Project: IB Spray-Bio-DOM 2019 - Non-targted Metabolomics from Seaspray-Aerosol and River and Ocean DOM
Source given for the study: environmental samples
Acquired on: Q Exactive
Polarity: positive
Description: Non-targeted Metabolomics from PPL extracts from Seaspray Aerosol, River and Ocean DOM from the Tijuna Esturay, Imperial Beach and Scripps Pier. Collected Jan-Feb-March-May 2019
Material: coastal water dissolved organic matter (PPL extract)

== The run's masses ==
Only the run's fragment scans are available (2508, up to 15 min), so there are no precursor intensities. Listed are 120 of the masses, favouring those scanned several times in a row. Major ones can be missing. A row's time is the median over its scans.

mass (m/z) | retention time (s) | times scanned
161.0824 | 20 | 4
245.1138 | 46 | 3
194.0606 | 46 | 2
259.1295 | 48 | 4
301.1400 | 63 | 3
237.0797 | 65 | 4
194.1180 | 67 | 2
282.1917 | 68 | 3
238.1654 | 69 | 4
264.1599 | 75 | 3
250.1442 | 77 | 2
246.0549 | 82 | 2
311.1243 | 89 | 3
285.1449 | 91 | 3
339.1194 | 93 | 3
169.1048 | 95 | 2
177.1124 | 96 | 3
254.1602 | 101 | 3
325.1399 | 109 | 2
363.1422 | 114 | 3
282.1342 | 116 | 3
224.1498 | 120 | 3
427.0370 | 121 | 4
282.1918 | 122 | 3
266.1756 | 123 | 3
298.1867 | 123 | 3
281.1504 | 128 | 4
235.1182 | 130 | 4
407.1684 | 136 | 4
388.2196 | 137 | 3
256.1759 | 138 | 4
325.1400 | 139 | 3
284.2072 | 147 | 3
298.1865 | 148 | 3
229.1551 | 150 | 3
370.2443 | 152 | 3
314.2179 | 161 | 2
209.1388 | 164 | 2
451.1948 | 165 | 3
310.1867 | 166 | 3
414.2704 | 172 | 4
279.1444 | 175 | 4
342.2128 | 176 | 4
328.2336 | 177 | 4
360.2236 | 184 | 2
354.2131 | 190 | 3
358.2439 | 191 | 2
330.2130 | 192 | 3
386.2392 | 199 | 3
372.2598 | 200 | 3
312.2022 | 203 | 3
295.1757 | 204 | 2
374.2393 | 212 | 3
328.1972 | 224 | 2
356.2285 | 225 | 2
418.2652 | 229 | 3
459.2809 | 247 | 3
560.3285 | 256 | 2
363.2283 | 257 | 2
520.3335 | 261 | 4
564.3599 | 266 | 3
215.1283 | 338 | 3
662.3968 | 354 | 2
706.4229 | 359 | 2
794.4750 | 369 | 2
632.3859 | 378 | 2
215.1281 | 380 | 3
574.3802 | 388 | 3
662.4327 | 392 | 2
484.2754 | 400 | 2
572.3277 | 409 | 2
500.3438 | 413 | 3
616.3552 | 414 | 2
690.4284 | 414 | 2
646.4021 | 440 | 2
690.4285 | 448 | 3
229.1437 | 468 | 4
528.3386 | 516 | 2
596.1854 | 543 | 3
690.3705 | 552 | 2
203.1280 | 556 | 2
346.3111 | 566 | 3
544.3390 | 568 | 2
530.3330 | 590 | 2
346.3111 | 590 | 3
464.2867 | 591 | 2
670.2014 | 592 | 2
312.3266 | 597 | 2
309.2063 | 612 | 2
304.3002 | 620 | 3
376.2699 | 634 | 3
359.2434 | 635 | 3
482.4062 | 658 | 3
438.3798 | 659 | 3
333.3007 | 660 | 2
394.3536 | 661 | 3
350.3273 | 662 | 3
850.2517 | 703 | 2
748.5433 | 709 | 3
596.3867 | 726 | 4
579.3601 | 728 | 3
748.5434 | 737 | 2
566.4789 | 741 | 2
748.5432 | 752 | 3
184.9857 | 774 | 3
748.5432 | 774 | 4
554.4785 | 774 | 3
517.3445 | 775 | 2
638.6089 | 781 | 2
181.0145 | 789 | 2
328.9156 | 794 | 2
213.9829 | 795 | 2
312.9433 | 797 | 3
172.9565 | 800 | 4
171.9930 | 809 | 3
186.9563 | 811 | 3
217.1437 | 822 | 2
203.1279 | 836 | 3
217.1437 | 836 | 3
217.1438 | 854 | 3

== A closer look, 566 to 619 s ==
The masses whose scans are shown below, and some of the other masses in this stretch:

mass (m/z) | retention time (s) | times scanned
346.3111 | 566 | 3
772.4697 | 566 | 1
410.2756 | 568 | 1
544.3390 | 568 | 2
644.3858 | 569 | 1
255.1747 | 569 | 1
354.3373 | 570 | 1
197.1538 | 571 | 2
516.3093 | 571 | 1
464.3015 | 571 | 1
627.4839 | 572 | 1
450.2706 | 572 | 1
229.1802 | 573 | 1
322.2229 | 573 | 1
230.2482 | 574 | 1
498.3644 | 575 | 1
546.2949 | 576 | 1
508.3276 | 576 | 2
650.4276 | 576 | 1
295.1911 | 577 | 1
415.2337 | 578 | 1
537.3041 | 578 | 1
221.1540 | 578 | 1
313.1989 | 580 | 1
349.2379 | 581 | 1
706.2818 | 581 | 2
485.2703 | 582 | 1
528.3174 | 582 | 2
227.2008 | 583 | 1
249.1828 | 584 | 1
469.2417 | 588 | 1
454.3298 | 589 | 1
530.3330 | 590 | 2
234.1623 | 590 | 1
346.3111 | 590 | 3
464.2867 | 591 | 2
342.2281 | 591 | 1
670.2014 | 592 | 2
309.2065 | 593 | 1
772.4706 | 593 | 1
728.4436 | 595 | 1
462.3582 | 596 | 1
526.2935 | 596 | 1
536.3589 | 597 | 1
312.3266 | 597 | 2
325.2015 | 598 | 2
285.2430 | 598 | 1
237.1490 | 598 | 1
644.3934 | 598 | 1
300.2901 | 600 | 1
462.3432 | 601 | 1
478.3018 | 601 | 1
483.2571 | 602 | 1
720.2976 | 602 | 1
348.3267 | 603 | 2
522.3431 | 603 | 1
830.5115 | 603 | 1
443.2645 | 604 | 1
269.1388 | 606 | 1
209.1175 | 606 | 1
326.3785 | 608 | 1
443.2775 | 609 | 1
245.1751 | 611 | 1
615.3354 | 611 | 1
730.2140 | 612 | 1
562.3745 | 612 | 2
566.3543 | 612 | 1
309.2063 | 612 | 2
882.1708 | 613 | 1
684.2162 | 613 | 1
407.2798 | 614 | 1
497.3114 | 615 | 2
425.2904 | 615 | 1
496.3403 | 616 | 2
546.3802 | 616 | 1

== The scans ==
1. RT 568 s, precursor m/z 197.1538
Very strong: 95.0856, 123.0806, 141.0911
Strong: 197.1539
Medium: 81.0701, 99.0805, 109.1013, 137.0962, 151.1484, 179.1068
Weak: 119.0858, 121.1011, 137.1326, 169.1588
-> Fragment formulas: 141.0911 C8H13O2+, 123.0806 C8H11O+. Ion formula C12H21O2+; adduct and structure open.

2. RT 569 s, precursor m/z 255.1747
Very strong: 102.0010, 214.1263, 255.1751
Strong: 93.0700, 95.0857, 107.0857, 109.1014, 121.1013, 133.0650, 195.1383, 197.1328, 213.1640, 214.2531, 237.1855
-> Assigned product ions: 197.1328 C15H17+, 133.0650 C9H9O+, 121.1013 C9H13+, 107.0857 C8H11+, 95.0857 C7H11+, 93.0700 C7H9+. Ion formula C18H23O+; adduct and structure open.

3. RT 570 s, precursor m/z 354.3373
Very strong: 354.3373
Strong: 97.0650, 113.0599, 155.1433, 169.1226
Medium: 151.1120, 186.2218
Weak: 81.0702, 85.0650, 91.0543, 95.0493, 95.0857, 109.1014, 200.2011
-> Best ion formula, uncertain: C22H44NO2+.

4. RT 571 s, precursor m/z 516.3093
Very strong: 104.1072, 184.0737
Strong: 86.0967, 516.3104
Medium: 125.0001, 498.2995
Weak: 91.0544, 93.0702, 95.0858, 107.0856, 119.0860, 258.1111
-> Assigned product ions: 498.2995 C26H45NO6P+, 184.0737 C5H15NO4P+, 125.0001 C2H6O4P+, 104.1072 C5H14NO+, 86.0967 C5H12N+. lysophosphatidylcholine; LPC 18:4; C26H46NO7P; [M+H]+. The chain is known only by its carbons and double bonds.

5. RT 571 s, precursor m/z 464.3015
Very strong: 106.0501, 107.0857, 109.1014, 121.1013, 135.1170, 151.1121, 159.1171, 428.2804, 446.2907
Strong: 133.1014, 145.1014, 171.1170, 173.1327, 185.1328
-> Ion formula C26H42NO6+; adduct and structure open.

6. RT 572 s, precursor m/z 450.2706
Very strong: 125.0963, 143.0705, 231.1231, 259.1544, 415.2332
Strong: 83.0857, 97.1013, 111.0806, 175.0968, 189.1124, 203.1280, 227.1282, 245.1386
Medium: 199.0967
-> Assigned ions: 415.2332 C21H35O8+, 259.1544 C13H23O5+, 231.1231 C11H19O5+, 143.0705 C7H11O3+, 125.0963 C8H13O+, 111.0806 C7H11O+. C21H40NO9+; most likely C21H36O9 as [M+NH4]+. No structure assigned.

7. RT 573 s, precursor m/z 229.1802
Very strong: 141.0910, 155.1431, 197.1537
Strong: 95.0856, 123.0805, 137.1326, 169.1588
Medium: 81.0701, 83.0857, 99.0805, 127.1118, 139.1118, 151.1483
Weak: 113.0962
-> Assigned ions: 197.1537 C12H21O2+, 155.1431 C10H19O+, 141.0910 C8H13O2+, 137.1326 C10H17+. C13H25O3+; most likely C13H24O3 as [M+H]+. No structure assigned.

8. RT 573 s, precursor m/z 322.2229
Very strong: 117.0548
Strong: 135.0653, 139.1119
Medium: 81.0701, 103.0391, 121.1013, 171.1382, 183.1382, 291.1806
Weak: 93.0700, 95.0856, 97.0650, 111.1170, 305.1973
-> Assigned ions: 291.1806 C14H27O6+, 139.1119 C9H15O+, 135.0653 C5H11O4+, 121.1013 C9H13+, 117.0548 C5H9O3+, 103.0391 C4H7O3+. Ion formula C15H32NO6+; adduct and structure open.

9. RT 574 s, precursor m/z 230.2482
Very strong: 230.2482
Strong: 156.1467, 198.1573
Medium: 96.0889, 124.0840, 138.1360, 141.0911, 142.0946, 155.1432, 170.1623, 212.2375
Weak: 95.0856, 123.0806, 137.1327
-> Ion formula C14H32NO+; adduct and structure open. A better scan would help confirm this.

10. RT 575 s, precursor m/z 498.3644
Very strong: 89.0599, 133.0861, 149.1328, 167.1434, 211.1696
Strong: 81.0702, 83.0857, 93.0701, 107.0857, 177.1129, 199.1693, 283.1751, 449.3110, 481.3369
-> Fragments: 211.1696 C13H23O2+, 199.1693 C12H23O2+, 177.1129 C8H17O4+, 167.1434 C11H19O+, 149.1328 C11H17+, 89.0599 C4H9O2+. C24H52NO9+; most likely C24H48O9 as [M+NH4]+. No structure assigned.

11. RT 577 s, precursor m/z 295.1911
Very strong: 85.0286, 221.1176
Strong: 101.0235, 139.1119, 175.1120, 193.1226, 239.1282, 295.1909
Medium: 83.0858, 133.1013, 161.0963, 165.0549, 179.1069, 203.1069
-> Assigned product ions: 221.1176 C13H17O3+, 175.1120 C12H15O+, 101.0235 C4H5O3+, 85.0286 C4H5O2+. C17H27O4+; most likely C17H26O4 as [M+H]+. No structure assigned.

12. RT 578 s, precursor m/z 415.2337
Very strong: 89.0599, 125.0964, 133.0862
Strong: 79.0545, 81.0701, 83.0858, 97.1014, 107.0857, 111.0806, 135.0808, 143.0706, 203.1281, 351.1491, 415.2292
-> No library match. Formula candidates: C21H35O8+, score 0.69. If C21H35O8+: assigned product ions: 143.0706 C7H11O3+, 125.0964 C8H13O+, 89.0599 C4H9O2+.

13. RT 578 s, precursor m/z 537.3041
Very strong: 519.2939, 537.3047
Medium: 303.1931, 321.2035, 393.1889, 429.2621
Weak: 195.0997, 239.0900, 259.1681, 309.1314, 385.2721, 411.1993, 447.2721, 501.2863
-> Peaks explained: 519.2939 C27H44NaO8+, 429.2621 C24H38NaO5+, 303.1931 C17H28NaO3+. C27H46NaO9+; most likely C27H46O9 as [M+Na]+. No structure assigned.

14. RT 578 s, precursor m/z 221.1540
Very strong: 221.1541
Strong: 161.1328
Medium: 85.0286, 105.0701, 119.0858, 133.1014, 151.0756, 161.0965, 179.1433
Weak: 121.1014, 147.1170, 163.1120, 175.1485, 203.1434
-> Peaks explained: 161.1328 C12H17+, 151.0756 C9H11O2+, 119.0858 C9H11+. Ion formula C14H21O2+; adduct and structure open.

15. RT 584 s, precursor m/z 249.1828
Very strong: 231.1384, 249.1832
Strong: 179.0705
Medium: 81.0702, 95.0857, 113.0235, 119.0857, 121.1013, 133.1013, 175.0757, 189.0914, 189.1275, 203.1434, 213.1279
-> Ion formula C14H26NaO2+; adduct and structure open. Another ion of the same compound would help confirm this.

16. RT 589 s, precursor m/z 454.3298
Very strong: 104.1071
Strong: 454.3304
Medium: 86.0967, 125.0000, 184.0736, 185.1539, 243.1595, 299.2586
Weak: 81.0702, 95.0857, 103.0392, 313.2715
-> Peaks explained: 299.2586 C18H35O3+, 185.1539 C11H21O2+, 184.0736 C5H15NO4P+, 125.0000 C2H6O4P+, 104.1071 C5H14NO+, 86.0967 C5H12N+. Probably LPC O-14:0, C22H48NO6P, as [M+H]+.

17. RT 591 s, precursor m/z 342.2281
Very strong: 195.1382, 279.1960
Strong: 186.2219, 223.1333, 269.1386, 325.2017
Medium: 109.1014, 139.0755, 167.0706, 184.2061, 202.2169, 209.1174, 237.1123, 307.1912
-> Ion formula C18H32NO5+; adduct and structure open. A better scan would help confirm this.

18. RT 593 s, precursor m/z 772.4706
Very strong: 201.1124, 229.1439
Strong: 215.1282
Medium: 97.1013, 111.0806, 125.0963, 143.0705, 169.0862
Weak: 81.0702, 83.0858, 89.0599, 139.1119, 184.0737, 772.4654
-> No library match. No confident formula. Fragments with one fitting formula: 169.0862 C9H13O3+, 143.0705 C7H11O3+, 125.0963 C8H13O+, 97.1013 C7H13+.

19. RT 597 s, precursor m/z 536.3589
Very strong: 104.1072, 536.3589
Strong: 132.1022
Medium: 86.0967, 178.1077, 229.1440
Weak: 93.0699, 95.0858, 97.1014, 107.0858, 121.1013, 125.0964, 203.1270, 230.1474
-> Ion formula C30H50NO7+; adduct and structure open. A better scan would help confirm this.

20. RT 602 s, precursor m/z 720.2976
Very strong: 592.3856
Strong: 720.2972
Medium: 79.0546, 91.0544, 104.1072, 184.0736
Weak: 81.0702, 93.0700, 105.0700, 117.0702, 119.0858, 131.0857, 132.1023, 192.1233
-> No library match. No confident formula. Fragments with one fitting formula: 104.1072 C5H14NO+, 91.0544 C7H7+, 79.0546 C6H7+.

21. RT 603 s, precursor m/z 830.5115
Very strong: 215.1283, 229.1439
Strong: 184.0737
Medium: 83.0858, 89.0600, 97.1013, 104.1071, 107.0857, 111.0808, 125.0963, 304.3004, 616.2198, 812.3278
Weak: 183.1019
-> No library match. No confident formula. Fragments with one fitting formula: 125.0963 C8H13O+, 97.1013 C7H13+, 83.0858 C6H11+.

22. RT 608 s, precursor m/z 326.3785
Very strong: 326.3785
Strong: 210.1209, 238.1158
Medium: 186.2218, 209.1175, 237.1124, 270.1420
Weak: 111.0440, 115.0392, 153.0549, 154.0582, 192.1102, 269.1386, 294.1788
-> Best ion formula, uncertain: C22H48N+.

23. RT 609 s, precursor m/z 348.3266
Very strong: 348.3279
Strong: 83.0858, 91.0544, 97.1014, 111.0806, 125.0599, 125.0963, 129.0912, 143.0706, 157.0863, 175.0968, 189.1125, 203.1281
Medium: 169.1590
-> Ion formula C23H42NO+; adduct and structure open. A better scan would help confirm this. Much of the strong signal is not assigned to this ion.

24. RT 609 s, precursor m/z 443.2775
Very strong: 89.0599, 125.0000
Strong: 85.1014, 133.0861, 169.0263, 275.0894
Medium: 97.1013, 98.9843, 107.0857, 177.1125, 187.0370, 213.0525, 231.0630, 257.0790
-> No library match. Formula candidates: C20H44O8P+, score 0.16; C25H40NaO5+, score 0.08. Fragments with one fitting formula: 107.0857 C8H11+, 97.1013 C7H13+, 89.0599 C4H9O2+, 85.1014 C6H13+.

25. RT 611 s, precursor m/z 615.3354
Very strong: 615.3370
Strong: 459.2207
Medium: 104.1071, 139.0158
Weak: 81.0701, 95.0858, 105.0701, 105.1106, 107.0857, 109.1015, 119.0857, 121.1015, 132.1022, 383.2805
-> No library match. No confident formula. Fragments with one fitting formula: 132.1022 C6H14NO2+, 109.1015 C8H13+, 105.0701 C8H9+, 104.1071 C5H14NO+, 95.0858 C7H11+.

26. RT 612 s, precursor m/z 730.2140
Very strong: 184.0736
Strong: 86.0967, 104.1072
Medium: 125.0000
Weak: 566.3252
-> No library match. No confident formula. Fragments with one fitting formula: 104.1072 C5H14NO+, 86.0967 C5H12N+.

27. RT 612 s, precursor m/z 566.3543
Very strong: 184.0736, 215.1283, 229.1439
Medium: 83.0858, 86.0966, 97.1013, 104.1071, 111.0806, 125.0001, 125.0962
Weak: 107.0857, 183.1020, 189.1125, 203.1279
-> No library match. No confident formula. Fragments with one fitting formula: 125.0962 C8H13O+, 111.0806 C7H11O+, 97.1013 C7H13+, 86.0966 C5H12N+, 83.0858 C6H11+.

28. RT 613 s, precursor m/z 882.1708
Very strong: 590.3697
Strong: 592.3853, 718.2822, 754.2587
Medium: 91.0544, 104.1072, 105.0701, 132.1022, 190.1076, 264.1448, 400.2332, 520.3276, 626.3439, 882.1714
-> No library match. No confident formula. Fragments with one fitting formula: 132.1022 C6H14NO2+, 105.0701 C8H9+, 104.1072 C5H14NO+, 91.0544 C7H7+.

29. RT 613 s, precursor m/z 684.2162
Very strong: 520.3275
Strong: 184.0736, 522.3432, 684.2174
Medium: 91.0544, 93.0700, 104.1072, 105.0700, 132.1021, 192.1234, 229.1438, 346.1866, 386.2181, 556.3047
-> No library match. No confident formula. Fragments with one fitting formula: 132.1021 C6H14NO2+, 104.1072 C5H14NO+, 91.0544 C7H7+.

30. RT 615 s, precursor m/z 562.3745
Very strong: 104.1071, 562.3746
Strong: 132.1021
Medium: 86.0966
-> [M+H]+ of C32H51NO7; a weak lead is LDGCC 22:6, CCC=CCC=CCC=CCC=CCC=CCC=CCCC(=O)OCC(O)COC(OCC[N+](C)(C)C)C(=O)[O-] or something close to it.

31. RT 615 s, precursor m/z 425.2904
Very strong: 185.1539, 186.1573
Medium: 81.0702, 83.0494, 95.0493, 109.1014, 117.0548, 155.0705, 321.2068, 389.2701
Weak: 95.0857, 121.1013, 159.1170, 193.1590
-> Assigned product ions: 389.2701 C24H37O4+, 321.2068 C19H29O4+, 185.1539 C11H21O2+, 155.0705 C8H11O3+, 117.0548 C5H9O3+, 109.1014 C8H13+. C24H41O6+; most likely C24H40O6 as [M+H]+. No structure assigned.

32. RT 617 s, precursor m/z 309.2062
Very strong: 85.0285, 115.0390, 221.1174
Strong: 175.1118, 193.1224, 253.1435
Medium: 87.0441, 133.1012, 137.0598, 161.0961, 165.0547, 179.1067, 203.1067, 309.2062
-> Fragments: 221.1174 C13H17O3+, 115.0390 C5H7O3+, 85.0285 C4H5O2+. C18H29O4+; most likely C18H28O4 as [M+H]+. No structure assigned.

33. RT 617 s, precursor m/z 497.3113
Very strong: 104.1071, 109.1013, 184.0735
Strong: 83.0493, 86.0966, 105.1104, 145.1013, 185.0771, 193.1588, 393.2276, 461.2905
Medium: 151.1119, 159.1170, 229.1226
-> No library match. No confident formula. Precursor loses 2 H2O to 461.2905. Fragments with one fitting formula: 145.1013 C11H13+, 109.1013 C8H13+, 104.1071 C5H14NO+, 86.0966 C5H12N+, 83.0493 C5H7O+.

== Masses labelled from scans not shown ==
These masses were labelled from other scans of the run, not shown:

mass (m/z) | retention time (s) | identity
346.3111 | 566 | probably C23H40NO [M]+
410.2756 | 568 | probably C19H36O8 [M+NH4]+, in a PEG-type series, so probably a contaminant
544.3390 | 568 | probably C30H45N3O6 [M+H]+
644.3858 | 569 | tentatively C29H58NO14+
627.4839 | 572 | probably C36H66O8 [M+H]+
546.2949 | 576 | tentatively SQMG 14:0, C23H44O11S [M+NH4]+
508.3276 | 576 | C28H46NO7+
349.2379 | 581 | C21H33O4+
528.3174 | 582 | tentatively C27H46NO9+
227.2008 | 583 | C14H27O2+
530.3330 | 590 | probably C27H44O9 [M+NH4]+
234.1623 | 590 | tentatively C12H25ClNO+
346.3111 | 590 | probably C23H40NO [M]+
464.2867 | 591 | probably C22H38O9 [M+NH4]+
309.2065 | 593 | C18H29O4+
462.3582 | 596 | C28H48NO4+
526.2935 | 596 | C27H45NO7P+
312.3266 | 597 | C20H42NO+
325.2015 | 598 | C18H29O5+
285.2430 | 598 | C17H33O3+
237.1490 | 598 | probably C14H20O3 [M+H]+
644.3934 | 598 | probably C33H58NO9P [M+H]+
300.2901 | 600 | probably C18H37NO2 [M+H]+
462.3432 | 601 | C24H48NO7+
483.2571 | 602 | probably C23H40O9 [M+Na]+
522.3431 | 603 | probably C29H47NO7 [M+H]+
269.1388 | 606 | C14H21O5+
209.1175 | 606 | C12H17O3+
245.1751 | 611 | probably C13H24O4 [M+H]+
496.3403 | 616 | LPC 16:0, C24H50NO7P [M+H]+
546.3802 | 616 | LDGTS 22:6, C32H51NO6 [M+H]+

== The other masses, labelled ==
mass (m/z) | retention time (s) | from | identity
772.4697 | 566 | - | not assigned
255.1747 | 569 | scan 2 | C18H23O+
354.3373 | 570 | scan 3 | tentatively C22H44NO2+
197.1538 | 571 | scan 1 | C12H21O2+
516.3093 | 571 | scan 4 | LPC 18:4, C26H46NO7P [M+H]+
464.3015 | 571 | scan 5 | C26H42NO6+
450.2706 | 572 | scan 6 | probably C21H36O9 [M+NH4]+
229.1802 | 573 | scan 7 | probably C13H24O3 [M+H]+
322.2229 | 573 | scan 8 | C15H32NO6+, in a PEG-type series, so probably a contaminant
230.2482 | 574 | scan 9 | probably C14H32NO+
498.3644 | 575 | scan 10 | probably C24H48O9 [M+NH4]+
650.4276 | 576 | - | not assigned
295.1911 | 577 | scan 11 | probably C17H26O4 [M+H]+
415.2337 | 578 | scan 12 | not assigned
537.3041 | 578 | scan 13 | probably C27H46O9 [M+Na]+
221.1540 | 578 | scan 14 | C14H21O2+
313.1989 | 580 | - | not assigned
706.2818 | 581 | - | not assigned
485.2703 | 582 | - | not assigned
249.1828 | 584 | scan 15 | probably C14H26NaO2+
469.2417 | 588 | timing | probably [M+Na]+ of the molecule that gives 464.2867 (C22H38O9)
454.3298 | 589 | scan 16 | likely LPC O-14:0, C22H48NO6P [M+H]+
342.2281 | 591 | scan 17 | probably C18H32NO5+
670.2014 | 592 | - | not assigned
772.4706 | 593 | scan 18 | not assigned
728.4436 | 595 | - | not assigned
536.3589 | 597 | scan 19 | probably C30H50NO7+
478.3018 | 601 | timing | probably [M+NH4]+ of the molecule that gives 483.2571 (C23H40O9)
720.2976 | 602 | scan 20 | not assigned
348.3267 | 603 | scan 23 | probably C23H42NO+ (the spectrum may be mixed)
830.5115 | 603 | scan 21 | not assigned
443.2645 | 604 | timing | probably [M+H-H2O]+ of the molecule that gives 483.2571 (C23H40O9)
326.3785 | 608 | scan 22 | tentatively C22H48N+
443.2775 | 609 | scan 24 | not assigned
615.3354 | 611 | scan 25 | not assigned
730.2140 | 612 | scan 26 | not assigned
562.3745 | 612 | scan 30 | tentatively LDGCC 22:6 or an isomer, C32H51NO7 [M+H]+
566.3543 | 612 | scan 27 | not assigned
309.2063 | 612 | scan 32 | probably C18H28O4 [M+H]+
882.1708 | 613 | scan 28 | not assigned
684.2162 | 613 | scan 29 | not assigned
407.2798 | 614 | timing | probably [M+H-H2O]+ of the molecule that gives 425.2904 (C24H40O6)
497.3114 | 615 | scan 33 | not assigned
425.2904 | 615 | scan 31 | probably C24H40O6 [M+H]+

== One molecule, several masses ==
- At 591 s, 2 masses probably come from one molecule, C22H38O9: 464.2867 [M+NH4]+ and 469.2417 [M+Na]+.
- At 602 s, 3 masses probably come from one molecule, C23H40O9: 483.2571 [M+Na]+, 478.3018 [M+NH4]+ and 443.2645 [M+H-H2O]+.
- At 615 s, 2 masses probably come from one molecule, C24H40O6: 425.2904 [M+H]+ and 407.2798 [M+H-H2O]+.